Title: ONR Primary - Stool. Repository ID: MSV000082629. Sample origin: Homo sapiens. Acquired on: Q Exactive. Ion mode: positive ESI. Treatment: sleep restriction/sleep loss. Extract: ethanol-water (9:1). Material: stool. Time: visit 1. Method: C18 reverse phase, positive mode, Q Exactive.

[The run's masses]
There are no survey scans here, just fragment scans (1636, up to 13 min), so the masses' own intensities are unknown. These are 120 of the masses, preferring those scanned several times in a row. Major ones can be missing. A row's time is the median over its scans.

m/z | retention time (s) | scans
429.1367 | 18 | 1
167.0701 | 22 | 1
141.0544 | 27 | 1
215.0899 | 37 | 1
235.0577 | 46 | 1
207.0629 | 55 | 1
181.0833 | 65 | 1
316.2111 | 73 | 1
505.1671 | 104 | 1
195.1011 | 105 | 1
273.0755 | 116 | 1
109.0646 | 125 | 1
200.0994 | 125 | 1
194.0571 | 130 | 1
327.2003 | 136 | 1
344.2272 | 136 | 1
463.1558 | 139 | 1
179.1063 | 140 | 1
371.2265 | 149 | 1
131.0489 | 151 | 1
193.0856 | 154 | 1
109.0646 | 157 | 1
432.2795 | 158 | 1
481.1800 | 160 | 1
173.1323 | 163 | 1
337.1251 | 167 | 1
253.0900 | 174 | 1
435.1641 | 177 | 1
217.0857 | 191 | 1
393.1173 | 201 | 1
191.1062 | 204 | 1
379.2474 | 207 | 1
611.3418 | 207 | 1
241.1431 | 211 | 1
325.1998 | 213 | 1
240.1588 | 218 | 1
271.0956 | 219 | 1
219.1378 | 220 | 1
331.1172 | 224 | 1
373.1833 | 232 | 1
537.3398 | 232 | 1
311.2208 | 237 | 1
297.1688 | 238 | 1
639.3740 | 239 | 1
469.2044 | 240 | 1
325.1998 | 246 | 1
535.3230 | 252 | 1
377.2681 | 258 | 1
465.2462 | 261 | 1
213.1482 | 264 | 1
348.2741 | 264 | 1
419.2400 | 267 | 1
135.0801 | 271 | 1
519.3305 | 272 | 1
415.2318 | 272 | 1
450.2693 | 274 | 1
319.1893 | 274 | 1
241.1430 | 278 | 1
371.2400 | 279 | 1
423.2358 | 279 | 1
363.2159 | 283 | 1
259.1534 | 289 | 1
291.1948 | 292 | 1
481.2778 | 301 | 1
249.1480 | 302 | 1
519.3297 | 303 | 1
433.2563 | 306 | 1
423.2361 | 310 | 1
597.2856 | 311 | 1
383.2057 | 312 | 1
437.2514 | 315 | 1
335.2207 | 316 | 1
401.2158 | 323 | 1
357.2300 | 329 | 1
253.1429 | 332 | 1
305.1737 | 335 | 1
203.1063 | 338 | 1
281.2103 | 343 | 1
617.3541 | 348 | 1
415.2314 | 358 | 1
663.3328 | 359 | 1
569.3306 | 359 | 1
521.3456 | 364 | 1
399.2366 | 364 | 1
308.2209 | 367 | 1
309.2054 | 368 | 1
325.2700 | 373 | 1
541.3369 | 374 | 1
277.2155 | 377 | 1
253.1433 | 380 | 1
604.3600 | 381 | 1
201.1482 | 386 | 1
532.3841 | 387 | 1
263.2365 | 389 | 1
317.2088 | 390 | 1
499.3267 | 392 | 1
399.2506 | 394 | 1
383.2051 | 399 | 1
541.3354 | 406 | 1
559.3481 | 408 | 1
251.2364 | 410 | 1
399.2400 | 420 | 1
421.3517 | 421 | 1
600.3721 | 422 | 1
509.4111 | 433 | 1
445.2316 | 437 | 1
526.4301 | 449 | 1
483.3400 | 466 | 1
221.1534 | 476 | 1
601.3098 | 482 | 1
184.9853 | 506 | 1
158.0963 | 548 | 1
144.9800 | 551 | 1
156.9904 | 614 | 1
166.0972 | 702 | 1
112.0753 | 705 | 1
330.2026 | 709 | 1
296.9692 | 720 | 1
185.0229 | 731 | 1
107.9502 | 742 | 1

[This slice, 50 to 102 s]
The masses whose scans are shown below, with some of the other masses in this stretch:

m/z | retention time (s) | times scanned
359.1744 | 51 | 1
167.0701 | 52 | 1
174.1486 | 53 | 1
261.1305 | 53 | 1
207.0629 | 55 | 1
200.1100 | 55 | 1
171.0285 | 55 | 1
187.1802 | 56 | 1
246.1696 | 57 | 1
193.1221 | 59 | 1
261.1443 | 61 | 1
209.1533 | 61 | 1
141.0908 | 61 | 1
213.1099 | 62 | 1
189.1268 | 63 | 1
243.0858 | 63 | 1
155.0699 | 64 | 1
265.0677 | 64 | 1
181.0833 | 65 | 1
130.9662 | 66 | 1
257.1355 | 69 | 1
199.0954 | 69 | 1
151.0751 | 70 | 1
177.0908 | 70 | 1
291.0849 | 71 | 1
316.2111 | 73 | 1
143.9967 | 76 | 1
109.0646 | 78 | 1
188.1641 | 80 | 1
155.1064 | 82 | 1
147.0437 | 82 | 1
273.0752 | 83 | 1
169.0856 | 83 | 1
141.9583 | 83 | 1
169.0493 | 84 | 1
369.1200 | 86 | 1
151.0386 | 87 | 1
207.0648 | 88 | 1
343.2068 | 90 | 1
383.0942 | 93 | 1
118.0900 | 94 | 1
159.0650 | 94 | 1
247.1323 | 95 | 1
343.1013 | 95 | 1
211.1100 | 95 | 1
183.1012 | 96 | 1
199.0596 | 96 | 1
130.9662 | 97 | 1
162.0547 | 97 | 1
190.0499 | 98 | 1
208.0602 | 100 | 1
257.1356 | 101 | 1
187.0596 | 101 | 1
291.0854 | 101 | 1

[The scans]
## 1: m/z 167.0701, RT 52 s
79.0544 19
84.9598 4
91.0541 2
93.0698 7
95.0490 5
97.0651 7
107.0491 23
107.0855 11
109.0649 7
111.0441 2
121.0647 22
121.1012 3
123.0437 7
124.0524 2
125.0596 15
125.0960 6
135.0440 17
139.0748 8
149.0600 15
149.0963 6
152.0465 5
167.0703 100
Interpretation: Composition C9H11O3+; not identified further. (p = 1.00).
Peak formulas, by exact mass: m/z 79.0544 C6H7+ loss of C3H4O3; m/z 91.0541 C7H7+ loss of C2H4O3; m/z 93.0698 C7H9+ loss of C2H2O3; m/z 95.0490 C6H7O+ loss of C3H4O2; m/z 97.0651 C6H9O+ loss of C3H2O2; m/z 107.0491 C7H7O+ loss of C2H4O2; m/z 109.0649 C7H9O+ loss of C2H2O2; m/z 111.0441 C6H7O2+ loss of C3H4O; m/z 121.0647 C8H9O+ loss of CH2O2; m/z 123.0437 C7H7O2+ loss of C2H4O; m/z 125.0596 C7H9O2+ loss of C2H2O; m/z 135.0440 C8H7O2+ loss of CH4O; m/z 139.0748 C8H11O2+ loss of CO; m/z 149.0600 C9H9O2+ loss of H2O; m/z 152.0465 C8H8O3+•; m/z 167.0703 C9H11O3+ (precursor)

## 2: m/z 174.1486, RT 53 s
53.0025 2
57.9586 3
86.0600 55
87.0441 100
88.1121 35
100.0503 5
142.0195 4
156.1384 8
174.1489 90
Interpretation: Likely formula C9H19NO2 ([M+H]+, ion C9H20NO2+). (p = 0.99). Class: Carboxylic acids and derivatives.
Possible structures for C9H19NO2 [M+H]+ (probability): 4-(pentylamino)butanoic acid, CCCCCNCCCC(=O)O: 0.31; 4-(3-methylbutylamino)butanoic acid, CC(C)CCNCCCC(=O)O: 0.05; other: 0.64
Peak formulas, by exact mass: m/z 86.0600 C4H8NO+ loss of C5H12O; m/z 87.0441 C4H7O2+ loss of C5H13N; m/z 88.1121 C5H14N+ loss of C4H6O2; m/z 156.1384 C9H18NO+ loss of H2O; m/z 174.1489 C9H20NO2+ (precursor)

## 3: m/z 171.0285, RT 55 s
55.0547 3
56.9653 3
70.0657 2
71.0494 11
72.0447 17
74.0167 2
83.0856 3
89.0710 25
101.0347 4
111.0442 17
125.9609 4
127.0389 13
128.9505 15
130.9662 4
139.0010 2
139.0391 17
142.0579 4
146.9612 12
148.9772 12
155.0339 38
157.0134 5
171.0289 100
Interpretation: Likely formula C7H6O5 ([M+H]+, ion C7H7O5+).

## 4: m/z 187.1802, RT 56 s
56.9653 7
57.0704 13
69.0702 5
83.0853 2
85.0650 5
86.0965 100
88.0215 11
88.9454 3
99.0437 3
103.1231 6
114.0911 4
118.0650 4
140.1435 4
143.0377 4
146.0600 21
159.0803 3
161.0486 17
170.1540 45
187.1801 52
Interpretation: Likely formula C10H22N2O ([M+H]+, ion C10H23N2O+). (p = 0.96). Class: Carboximidic acids and derivatives.
Possible structures for C10H22N2O [M+H]+ (probability): C5:0 Cadaverine, CCCCC(=O)NCCCCCN (in silico): 0.08; N-(5-aminopentyl)-3-methylbutanamide, CC(C)CC(=O)NCCCCCN (in silico): 0.04; other: 0.88
Peak formulas, by exact mass: m/z 57.0704 C4H9+; m/z 69.0702 C5H9+; m/z 85.0650 C5H9O+; m/z 86.0965 C5H12N+; m/z 103.1231 C5H15N2+ loss of C5H8O; m/z 170.1540 C10H20NO+ loss of NH3; m/z 187.1801 C10H23N2O+ (precursor)

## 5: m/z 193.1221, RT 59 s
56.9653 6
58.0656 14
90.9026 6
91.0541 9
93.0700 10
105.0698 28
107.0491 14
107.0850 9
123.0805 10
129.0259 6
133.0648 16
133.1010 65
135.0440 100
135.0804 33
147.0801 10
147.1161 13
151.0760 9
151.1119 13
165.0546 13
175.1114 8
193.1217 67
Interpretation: Composition C12H17O2+; not identified further. (p = 1.00).
Peak formulas, by exact mass: m/z 91.0541 C7H7+; m/z 93.0700 C7H9+; m/z 105.0698 C8H9+ loss of C4H8O2; m/z 107.0491 C7H7O+ loss of C5H10O; m/z 107.0850 C8H11+ loss of C4H6O2; m/z 133.0648 C9H9O+ loss of C3H8O; m/z 133.1010 C10H13+ loss of C2H4O2; m/z 135.0440 C8H7O2+ loss of C4H10; m/z 147.0801 C10H11O+ loss of C2H6O; m/z 147.1161 C11H15+ loss of CH2O2; m/z 151.0760 C9H11O2+ loss of C3H6; m/z 151.1119 C10H15O+ loss of C2H2O; m/z 175.1114 C12H15O+ loss of H2O; m/z 193.1217 C12H17O2+ (precursor)

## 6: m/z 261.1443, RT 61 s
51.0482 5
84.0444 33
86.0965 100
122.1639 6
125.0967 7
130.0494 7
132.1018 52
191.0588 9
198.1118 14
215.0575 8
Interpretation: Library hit: gamma-Glutamylleucine; C11H20N2O5; [M+H]+; CC(C)CC(NC(=O)CCC(N)C(=O)O)C(=O)O. Isomers are not excluded. Class: Carboxylic acids and derivatives.
Peak formulas, by exact mass: m/z 84.0444 C4H6NO+; m/z 86.0965 C5H12N+; m/z 130.0494 C5H8NO3+; m/z 132.1018 C6H14NO2+; m/z 198.1118 C10H16NO3+ loss of CH5NO2

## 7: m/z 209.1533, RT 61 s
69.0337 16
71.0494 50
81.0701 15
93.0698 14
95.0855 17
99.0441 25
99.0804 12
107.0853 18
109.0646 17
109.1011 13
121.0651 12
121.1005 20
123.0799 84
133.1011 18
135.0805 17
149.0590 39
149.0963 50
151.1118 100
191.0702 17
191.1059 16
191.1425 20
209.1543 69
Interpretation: Composition C13H21O2+; not identified further. (p = 1.00).
Peak formulas, by exact mass: m/z 69.0337 C4H5O+; m/z 71.0494 C4H7O+; m/z 81.0701 C6H9+; m/z 93.0698 C7H9+; m/z 95.0855 C7H11+; m/z 99.0441 C5H7O2+; m/z 99.0804 C6H11O+; m/z 107.0853 C8H11+; m/z 109.0646 C7H9O+; m/z 109.1011 C8H13+; m/z 121.0651 C8H9O+ loss of C5H12O; m/z 133.1011 C10H13+ loss of C3H8O2; m/z 149.0963 C10H13O+ loss of C3H8O; m/z 151.1118 C10H15O+ loss of C3H6O; m/z 191.1425 C13H19O+ loss of H2O; m/z 209.1543 C13H21O2+ (precursor)

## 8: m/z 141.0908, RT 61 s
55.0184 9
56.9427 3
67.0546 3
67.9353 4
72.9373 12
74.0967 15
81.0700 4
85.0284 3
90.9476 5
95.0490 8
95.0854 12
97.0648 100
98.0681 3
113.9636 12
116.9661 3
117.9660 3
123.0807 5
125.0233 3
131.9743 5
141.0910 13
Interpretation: Composition C8H13O2+; not identified further. (p = 1.00).
Possible structures for C8H12O2 [M+H]+ (probability): ethenyl hex-2-enoate, C=COC(=O)C=CCCC: 0.23; 6-ethenoxyhex-1-en-3-one, C=COCCCC(=O)C=C: 0.07; CCCC=CC(=O)CC=O (in silico): 0.05; 5-oxooct-6-enal, CC=CC(=O)CCCC=O: 0.04; ethenyl 4-methylpent-2-enoate, C=COC(=O)C=CC(C)C: 0.04; other: 0.57
Peak formulas, by exact mass: m/z 55.0184 C3H3O+ loss of C5H10O; m/z 81.0700 C6H9+ loss of C2H4O2; m/z 95.0490 C6H7O+ loss of C2H6O; m/z 95.0854 C7H11+ loss of CH2O2; m/z 97.0648 C6H9O+ loss of C2H4O; m/z 141.0910 C8H13O2+ (precursor)

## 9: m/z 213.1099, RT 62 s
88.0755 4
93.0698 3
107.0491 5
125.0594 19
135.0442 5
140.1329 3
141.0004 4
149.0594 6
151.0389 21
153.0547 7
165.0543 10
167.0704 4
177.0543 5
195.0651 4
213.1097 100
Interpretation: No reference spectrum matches. No formula scored well. Small ions: 167.0704 C9H11O3+, 153.0547 C8H9O3+, 125.0594 C7H9O2+, 88.0755 C4H10NO+.

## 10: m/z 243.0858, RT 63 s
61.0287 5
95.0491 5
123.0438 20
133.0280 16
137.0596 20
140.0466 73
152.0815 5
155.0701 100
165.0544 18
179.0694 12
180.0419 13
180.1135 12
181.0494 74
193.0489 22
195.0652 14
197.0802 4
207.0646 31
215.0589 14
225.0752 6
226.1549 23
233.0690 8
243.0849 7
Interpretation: Likely formula C11H14O6 ([M+H]+, ion C11H15O6+). (p = 0.98). Class: Organooxygen compounds.
Possible structures for C11H14O6 [M+H]+ (probability): 2,3-dihydroxy-1-(4-hydroxy-3,5-dimethoxyphenyl)propan-1-one, COc1cc(C(=O)C(O)CO)cc(OC)c1O: 0.48; methyl 2-hydroxy-2-(4-hydroxy-3,5-dimethoxyphenyl)acetate, COC(=O)C(O)c1cc(OC)c(O)c(OC)c1: 0.04; other: 0.48
Peak formulas, by exact mass: m/z 61.0287 C2H5O2+; m/z 95.0491 C6H7O+; m/z 123.0438 C7H7O2+; m/z 133.0280 C8H5O2+; m/z 137.0596 C8H9O2+; m/z 140.0466 C7H8O3+•; m/z 155.0701 C8H11O3+ loss of C3H4O3; m/z 165.0544 C9H9O3+ loss of C2H6O3; m/z 179.0694 C10H11O3+ loss of CH2O2 + H2O; m/z 180.0419 C9H8O4+•; m/z 181.0494 C9H9O4+ loss of C2H6O2; m/z 193.0489 C10H9O4+; m/z 195.0652 C10H11O4+ loss of CH4O2; m/z 197.0802 C10H13O4+ loss of CH2O2; m/z 207.0646 C11H11O4+ loss of 2 H2O; m/z 225.0752 C11H13O5+ loss of H2O; m/z 243.0849 C11H15O6+ (precursor)

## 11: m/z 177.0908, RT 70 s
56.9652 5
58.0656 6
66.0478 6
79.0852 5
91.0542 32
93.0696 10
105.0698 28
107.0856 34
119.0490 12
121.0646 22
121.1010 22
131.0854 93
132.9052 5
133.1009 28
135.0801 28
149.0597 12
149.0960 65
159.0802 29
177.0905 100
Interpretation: Composition C11H13O2+; not identified further. (p = 1.00).
Peak formulas, by exact mass: m/z 91.0542 C7H7+ loss of C4H6O2; m/z 93.0696 C7H9+ loss of C4H4O2; m/z 105.0698 C8H9+ loss of C3H4O2; m/z 107.0856 C8H11+ loss of C3H2O2; m/z 119.0490 C8H7O+ loss of C3H6O; m/z 121.0646 C8H9O+ loss of C3H4O; m/z 131.0854 C10H11+ loss of CH2O2; m/z 133.1009 C10H13+ loss of CO2; m/z 149.0597 C9H9O2+ loss of C2H4; m/z 149.0960 C10H13O+ loss of CO; m/z 159.0802 C11H11O+ loss of H2O; m/z 177.0905 C11H13O2+ (precursor)

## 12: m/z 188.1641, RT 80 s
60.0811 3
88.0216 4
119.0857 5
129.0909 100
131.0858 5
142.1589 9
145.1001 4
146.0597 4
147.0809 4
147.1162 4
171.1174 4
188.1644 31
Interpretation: Likely formula C10H22NO2 ([M]+, ion C10H22NO2+). (p = 0.83). Class: Organonitrogen compounds. A better scan would help confirm this.
Possible structures for C10H22NO2 [M]+ (probability): trimethyl(2-pentanoyloxyethyl)azanium, CCCCC(=O)OCC[N+](C)(C)C: 0.17; trimethyl-[2-(3-methylbutanoyloxy)ethyl]azanium, CC(C)CC(=O)OCC[N+](C)(C)C: 0.15; other: 0.68
Peak formulas, by exact mass: m/z 129.0909 C7H13O2+ loss of C3H9N; m/z 142.1589 C9H20N+ loss of CH2O2; m/z 188.1644 C10H22NO2+ (precursor)

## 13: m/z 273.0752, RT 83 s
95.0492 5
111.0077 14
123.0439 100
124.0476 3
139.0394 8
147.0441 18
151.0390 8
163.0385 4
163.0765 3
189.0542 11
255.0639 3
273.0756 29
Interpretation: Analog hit: Melilitocarpan B | COc1ccc2c(c1O)OCC1c3ccc(O)cc3OC21 | [M+H]+ | delta -14.0157 | -CH2. That gives C15H12O5 ([M+H]+). Treat the relationship as a lead only.
Peak formulas, by exact mass: m/z 95.0492 C6H7O+; m/z 123.0439 C7H7O2+; m/z 139.0394 C7H7O3+; m/z 147.0441 C9H7O2+; m/z 163.0385 C9H7O3+; m/z 273.0756 C15H13O5+ (precursor)

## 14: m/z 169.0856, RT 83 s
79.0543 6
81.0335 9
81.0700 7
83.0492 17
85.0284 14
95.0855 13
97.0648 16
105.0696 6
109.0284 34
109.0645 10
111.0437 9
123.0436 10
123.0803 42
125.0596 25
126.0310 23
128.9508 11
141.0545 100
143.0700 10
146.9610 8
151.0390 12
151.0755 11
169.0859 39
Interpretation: Composition C9H13O3+; not identified further. (p = 1.00).
Peak formulas, by exact mass: m/z 79.0543 C6H7+ loss of C3H6O3; m/z 81.0335 C5H5O+ loss of C4H8O2; m/z 81.0700 C6H9+ loss of C3H4O3; m/z 83.0492 C5H7O+ loss of C4H6O2; m/z 85.0284 C4H5O2+ loss of C5H8O; m/z 95.0855 C7H11+ loss of C2H2O3; m/z 97.0648 C6H9O+ loss of C3H4O2; m/z 105.0696 C8H9+ loss of CH2O2 + H2O; m/z 109.0284 C6H5O2+ loss of C3H8O; m/z 109.0645 C7H9O+ loss of C2H4O2; m/z 111.0437 C6H7O2+ loss of C3H6O; m/z 123.0436 C7H7O2+ loss of C2H6O; m/z 125.0596 C7H9O2+ loss of C2H4O; m/z 126.0310 C6H6O3+•; m/z 141.0545 C7H9O3+ loss of C2H4; m/z 143.0700 C7H11O3+ loss of C2H2; m/z 151.0755 C9H11O2+ loss of H2O; m/z 169.0859 C9H13O3+ (precursor)

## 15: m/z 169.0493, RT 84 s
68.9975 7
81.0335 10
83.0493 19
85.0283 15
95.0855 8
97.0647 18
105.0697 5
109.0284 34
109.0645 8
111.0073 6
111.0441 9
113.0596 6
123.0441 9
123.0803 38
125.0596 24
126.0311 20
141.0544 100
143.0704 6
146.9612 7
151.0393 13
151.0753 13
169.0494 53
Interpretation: Likely formula C8H8O4 ([M+H]+, ion C8H9O4+). (p = 0.95).
Possible structures for C8H8O4 [M+H]+ (probability): 2,6-Dimethoxyquinone, COC1=CC(=O)C=C(OC)C1=O: 0.18; 2,5-Dimethoxy-1,4-benzoquinone, COC1=CC(=O)C(OC)=CC1=O: 0.14; 4,5-dimethoxycyclohexa-3,5-diene-1,2-dione, COC1=CC(=O)C(=O)C=C1OC: 0.05; 3,5-dimethoxycyclohexa-3,5-diene-1,2-dione, COC1=CC(=O)C(=O)C(OC)=C1: 0.04; other: 0.59
Peak formulas, by exact mass: m/z 68.9975 C3HO2+; m/z 81.0335 C5H5O+ loss of C3H4O3; m/z 83.0493 C5H7O+ loss of C3H2O3; m/z 85.0283 C4H5O2+ loss of C4H4O2; m/z 97.0647 C6H9O+ loss of C2O3; m/z 109.0284 C6H5O2+ loss of C2H4O2; m/z 111.0073 C5H3O3+ loss of C3H6O; m/z 111.0441 C6H7O2+ loss of C2H2O2; m/z 113.0596 C6H9O2+ loss of C2O2; m/z 123.0441 C7H7O2+ loss of CH2O2; m/z 125.0596 C7H9O2+ loss of CO2; m/z 126.0311 C6H6O3+•; m/z 141.0544 C7H9O3+ loss of CO; m/z 151.0393 C8H7O3+ loss of H2O; m/z 169.0494 C8H9O4+ (precursor)

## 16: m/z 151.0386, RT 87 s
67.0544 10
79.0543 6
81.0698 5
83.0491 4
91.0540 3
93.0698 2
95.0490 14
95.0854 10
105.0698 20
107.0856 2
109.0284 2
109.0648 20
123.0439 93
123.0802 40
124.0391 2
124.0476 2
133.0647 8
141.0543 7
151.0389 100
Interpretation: Comes out with scan 15, and together they fit one molecule, C8H8O4, as [M+H]+ there and [M+H-H2O]+ here. The ion is then C8H7O3+.
Possible structures (probability): 2,6-bis(hydroxymethyl)cyclohexa-2,5-diene-1,4-dione, O=C1C=C(CO)C(=O)C(CO)=C1 as [M+H-H2O]+: 0.07; 4-methyl-3,6-dioxocyclohexa-1,4-diene-1-carbaldehyde, CC1=CC(=O)C(C=O)=CC1=O as [M+H]+: 0.04; 3,5-dihydroxy-4,6-dimethylcyclohexa-3,5-diene-1,2-dione, CC1=C(O)C(=O)C(=O)C(C)=C1O as [M+H-H2O]+: 0.03; other: 0.86
Peak formulas, by exact mass: m/z 67.0544 C5H7+ loss of C3O3; m/z 79.0543 C6H7+ loss of C2O3; m/z 95.0490 C6H7O+ loss of C2O2; m/z 123.0439 C7H7O2+ loss of CO; m/z 151.0389 C8H7O3+ (precursor)

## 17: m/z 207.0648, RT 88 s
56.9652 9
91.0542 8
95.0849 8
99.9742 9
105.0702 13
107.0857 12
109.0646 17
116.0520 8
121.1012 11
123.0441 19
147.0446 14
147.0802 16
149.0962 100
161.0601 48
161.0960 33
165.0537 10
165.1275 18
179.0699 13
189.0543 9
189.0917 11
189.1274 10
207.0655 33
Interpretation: Composition C11H11O4+; not identified further.

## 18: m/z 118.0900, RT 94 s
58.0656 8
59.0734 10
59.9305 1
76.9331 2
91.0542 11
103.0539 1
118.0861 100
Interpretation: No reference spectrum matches. No formula scored well.

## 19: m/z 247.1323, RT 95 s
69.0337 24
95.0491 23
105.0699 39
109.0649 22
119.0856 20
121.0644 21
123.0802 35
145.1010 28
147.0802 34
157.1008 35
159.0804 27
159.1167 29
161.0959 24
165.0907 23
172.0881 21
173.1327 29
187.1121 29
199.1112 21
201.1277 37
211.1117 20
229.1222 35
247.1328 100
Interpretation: Composition C15H19O3+; not identified further. (p = 1.00). Class: Prenol lipids.
Peak formulas, by exact mass: m/z 69.0337 C4H5O+; m/z 95.0491 C6H7O+; m/z 105.0699 C8H9+; m/z 109.0649 C7H9O+; m/z 119.0856 C9H11+; m/z 121.0644 C8H9O+; m/z 145.1010 C11H13+; m/z 147.0802 C10H11O+; m/z 157.1008 C12H13+ loss of C3H6O3; m/z 159.0804 C11H11O+ loss of C4H8O2; m/z 159.1167 C12H15+ loss of C3H4O3; m/z 161.0959 C11H13O+ loss of C4H6O2; m/z 165.0907 C10H13O2+ loss of C5H6O; m/z 172.0881 C12H12O+•; m/z 173.1327 C13H17+ loss of C2H2O3; m/z 187.1121 C13H15O+ loss of C2H4O2; m/z 199.1112 C14H15O+ loss of CH4O2; m/z 201.1277 C14H17O+ loss of CH2O2; m/z 211.1117 C15H15O+ loss of 2 H2O; m/z 229.1222 C15H17O2+ loss of H2O; m/z 247.1328 C15H19O3+ (precursor)

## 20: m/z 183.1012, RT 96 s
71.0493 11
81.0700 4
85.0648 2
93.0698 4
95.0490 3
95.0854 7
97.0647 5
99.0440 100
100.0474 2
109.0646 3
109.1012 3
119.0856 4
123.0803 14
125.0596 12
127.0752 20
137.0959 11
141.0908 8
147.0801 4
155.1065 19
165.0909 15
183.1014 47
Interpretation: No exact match. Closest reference: 4-Hydroxy-6-methyl-2-pyrone, Cc1cc(O)cc(=O)o1 ([M+H]+ 127.0390), shifted by +56.0626 (+C4H8). Formula C10H14O3, [M+H]+. Treat the relationship as a lead only.
Peak formulas, by exact mass: m/z 71.0493 C4H7O+; m/z 99.0440 C5H7O2+ loss of C5H8O; m/z 109.1012 C8H13+ loss of C2H2O3; m/z 125.0596 C7H9O2+ loss of C3H6O; m/z 137.0959 C9H13O+ loss of CH2O2; m/z 141.0908 C8H13O2+ loss of C2H2O; m/z 155.1065 C9H15O2+ loss of CO; m/z 165.0909 C10H13O2+ loss of H2O; m/z 183.1014 C10H15O3+ (precursor)

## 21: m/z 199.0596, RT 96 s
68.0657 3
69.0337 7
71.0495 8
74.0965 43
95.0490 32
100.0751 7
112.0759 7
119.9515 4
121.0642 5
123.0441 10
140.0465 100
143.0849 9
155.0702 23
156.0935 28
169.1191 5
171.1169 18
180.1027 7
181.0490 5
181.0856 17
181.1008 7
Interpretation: Likely formula C9H10O5 ([M+H]+, ion C9H11O5+). (p = 0.99). Class: Benzene and substituted derivatives.
Possible structures for C9H10O5 [M+H]+ (probability): Syringic acid, COc1cc(C(=O)O)cc(OC)c1O: 0.17; 3-Hydroxy-4,5-dimethoxybenzoic acid, COc1cc(C(=O)O)cc(O)c1OC: 0.13; other: 0.70
Peak formulas, by exact mass: m/z 69.0337 C4H5O+; m/z 71.0495 C4H7O+; m/z 95.0490 C6H7O+; m/z 121.0642 C8H9O+ loss of CH2O4; m/z 123.0441 C7H7O2+ loss of C2H4O3; m/z 140.0465 C7H8O3+•; m/z 155.0702 C8H11O3+ loss of CO2; m/z 181.0490 C9H9O4+ loss of H2O

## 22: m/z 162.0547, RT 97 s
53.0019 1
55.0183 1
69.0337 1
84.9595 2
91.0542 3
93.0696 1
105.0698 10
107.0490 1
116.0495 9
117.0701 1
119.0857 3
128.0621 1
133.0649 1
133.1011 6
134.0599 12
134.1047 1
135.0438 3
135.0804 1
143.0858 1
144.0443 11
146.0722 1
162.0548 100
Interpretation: Likely formula C9H7NO2 ([M+H]+, ion C9H8NO2+). (p = 0.93).
Possible structures for C9H7NO2 [M+H]+ (probability): 3-hydroxy-1H-quinolin-2-one, O=c1[nH]c2ccccc2cc1O: 0.06; 2,8-Quinolinediol, O=c1ccc2cccc(O)c2[nH]1: 0.06; quinoline-2,6-diol, Oc1ccc2nc(O)ccc2c1: 0.06; 2,4-Quinolinediol, Oc1cc(O)c2ccccc2n1: 0.05; other: 0.77
Peak formulas, by exact mass: m/z 53.0019 C3HO+; m/z 55.0183 C3H3O+; m/z 69.0337 C4H5O+ loss of C5H3NO; m/z 91.0542 C7H7+ loss of C2HNO2; m/z 107.0490 C7H7O+ loss of C2HNO; m/z 116.0495 C8H6N+ loss of CH2O2; m/z 134.0599 C8H8NO+ loss of CO; m/z 135.0438 C8H7O2+ loss of HCN; m/z 144.0443 C9H6NO+ loss of H2O; m/z 162.0548 C9H8NO2+ (precursor)

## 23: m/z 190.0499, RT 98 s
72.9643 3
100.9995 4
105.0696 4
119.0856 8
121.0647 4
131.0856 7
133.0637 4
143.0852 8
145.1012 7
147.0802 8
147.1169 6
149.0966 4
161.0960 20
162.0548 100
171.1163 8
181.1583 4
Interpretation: Likely formula C10H7NO3 ([M+H]+, ion C10H8NO3+). A better scan would help confirm this. (p = 0.80).
Possible structures (probability): Kynurenic acid, O=C(O)c1cc(=O)c2ccccc2[nH]1 as [M+H]+: 0.31; 2-oxo-3-phenyl-1,3-oxazol-3-ium-3-carbaldehyde, O=C[N+]1(c2ccccc2)C=COC1=O as [M]+: 0.03; (8-hydroxyquinolin-2-yl) formate, O=COc1ccc2cccc(O)c2n1 as [M+H]+: 0.03; other: 0.63
Peak formulas, by exact mass: m/z 162.0548 C9H8NO2+ loss of CO

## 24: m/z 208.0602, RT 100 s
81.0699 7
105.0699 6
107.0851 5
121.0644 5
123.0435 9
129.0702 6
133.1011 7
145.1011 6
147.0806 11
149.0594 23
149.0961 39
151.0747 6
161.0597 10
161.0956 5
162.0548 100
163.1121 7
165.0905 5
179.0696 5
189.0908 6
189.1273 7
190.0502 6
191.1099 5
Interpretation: Composition C10H10NO4+; not identified further. (p = 0.91).
Peak formulas, by exact mass: m/z 105.0699 C8H9+; m/z 121.0644 C8H9O+ loss of C2HNO3; m/z 123.0435 C7H7O2+ loss of C3H3NO2; m/z 149.0594 C9H9O2+ loss of CHNO2; m/z 162.0548 C9H8NO2+ loss of CH2O2; m/z 190.0502 C10H8NO3+ loss of H2O

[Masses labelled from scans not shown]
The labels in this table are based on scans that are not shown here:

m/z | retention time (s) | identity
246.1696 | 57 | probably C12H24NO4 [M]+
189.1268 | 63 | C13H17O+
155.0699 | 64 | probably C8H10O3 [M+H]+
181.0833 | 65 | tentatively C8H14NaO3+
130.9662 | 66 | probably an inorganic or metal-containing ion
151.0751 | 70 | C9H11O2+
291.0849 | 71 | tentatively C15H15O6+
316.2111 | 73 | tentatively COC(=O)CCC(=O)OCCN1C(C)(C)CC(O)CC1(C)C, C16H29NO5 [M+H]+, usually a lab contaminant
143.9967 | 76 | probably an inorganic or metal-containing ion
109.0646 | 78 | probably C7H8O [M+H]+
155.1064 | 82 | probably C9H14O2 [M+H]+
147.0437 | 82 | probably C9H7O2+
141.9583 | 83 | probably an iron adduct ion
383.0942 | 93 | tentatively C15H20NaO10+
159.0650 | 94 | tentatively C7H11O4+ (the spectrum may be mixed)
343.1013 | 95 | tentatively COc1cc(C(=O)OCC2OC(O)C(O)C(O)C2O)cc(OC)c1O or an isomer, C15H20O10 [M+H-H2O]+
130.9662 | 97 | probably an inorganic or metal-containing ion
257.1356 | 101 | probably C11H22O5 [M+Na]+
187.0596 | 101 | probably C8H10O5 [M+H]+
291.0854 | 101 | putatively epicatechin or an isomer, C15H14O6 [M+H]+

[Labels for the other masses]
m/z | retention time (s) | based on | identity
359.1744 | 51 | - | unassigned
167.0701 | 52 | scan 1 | C9H11O3+
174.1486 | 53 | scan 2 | probably C9H19NO2 [M+H]+
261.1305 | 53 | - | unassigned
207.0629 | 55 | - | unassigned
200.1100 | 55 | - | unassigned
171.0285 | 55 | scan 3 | probably C7H6O5 [M+H]+
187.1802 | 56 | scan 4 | probably C10H22N2O [M+H]+
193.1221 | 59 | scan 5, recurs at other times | C12H17O2+ (perhaps background, or a peak's tail)
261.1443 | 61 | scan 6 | putatively gamma-Glutamylleucine or an isomer, C11H20N2O5 [M+H]+
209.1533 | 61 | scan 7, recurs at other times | C13H21O2+ (perhaps background, or a peak's tail)
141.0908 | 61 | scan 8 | C8H13O2+
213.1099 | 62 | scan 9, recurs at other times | unassigned (perhaps background, or a peak's tail)
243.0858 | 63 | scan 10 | probably C11H14O6 [M+H]+
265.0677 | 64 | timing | probably [M+Na]+ of the molecule that gives 243.0858 (C11H14O6)
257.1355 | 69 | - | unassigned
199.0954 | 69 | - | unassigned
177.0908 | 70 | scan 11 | C11H13O2+
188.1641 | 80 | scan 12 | probably C10H22NO2 [M]+
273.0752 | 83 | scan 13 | probably C15H12O5 [M+H]+
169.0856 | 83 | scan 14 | C9H13O3+
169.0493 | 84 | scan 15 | probably C8H8O4 [M+H]+
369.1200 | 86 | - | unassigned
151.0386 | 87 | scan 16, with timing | probably [M+H-H2O]+ of the molecule that gives 169.0493 (C8H8O4)
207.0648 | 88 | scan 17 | probably C11H11O4+
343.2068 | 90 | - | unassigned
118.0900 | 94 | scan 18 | unassigned
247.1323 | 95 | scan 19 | C15H19O3+
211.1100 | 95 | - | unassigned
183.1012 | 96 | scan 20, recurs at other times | probably C10H14O3 [M+H]+ (perhaps background, or a peak's tail)
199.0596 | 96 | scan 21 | probably C9H10O5 [M+H]+
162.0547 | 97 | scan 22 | probably C9H7NO2 [M+H]+
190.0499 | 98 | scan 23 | probably C10H7NO3 [M+H]+
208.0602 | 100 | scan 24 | C10H10NO4+

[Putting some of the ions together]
- At 63 s, 2 masses probably come from one molecule, C11H14O6: 243.0858 [M+H]+ and 265.0677 [M+Na]+.
- At 84 s, 2 masses probably come from one molecule, C8H8O4: 169.0493 [M+H]+ and 151.0386 [M+H-H2O]+.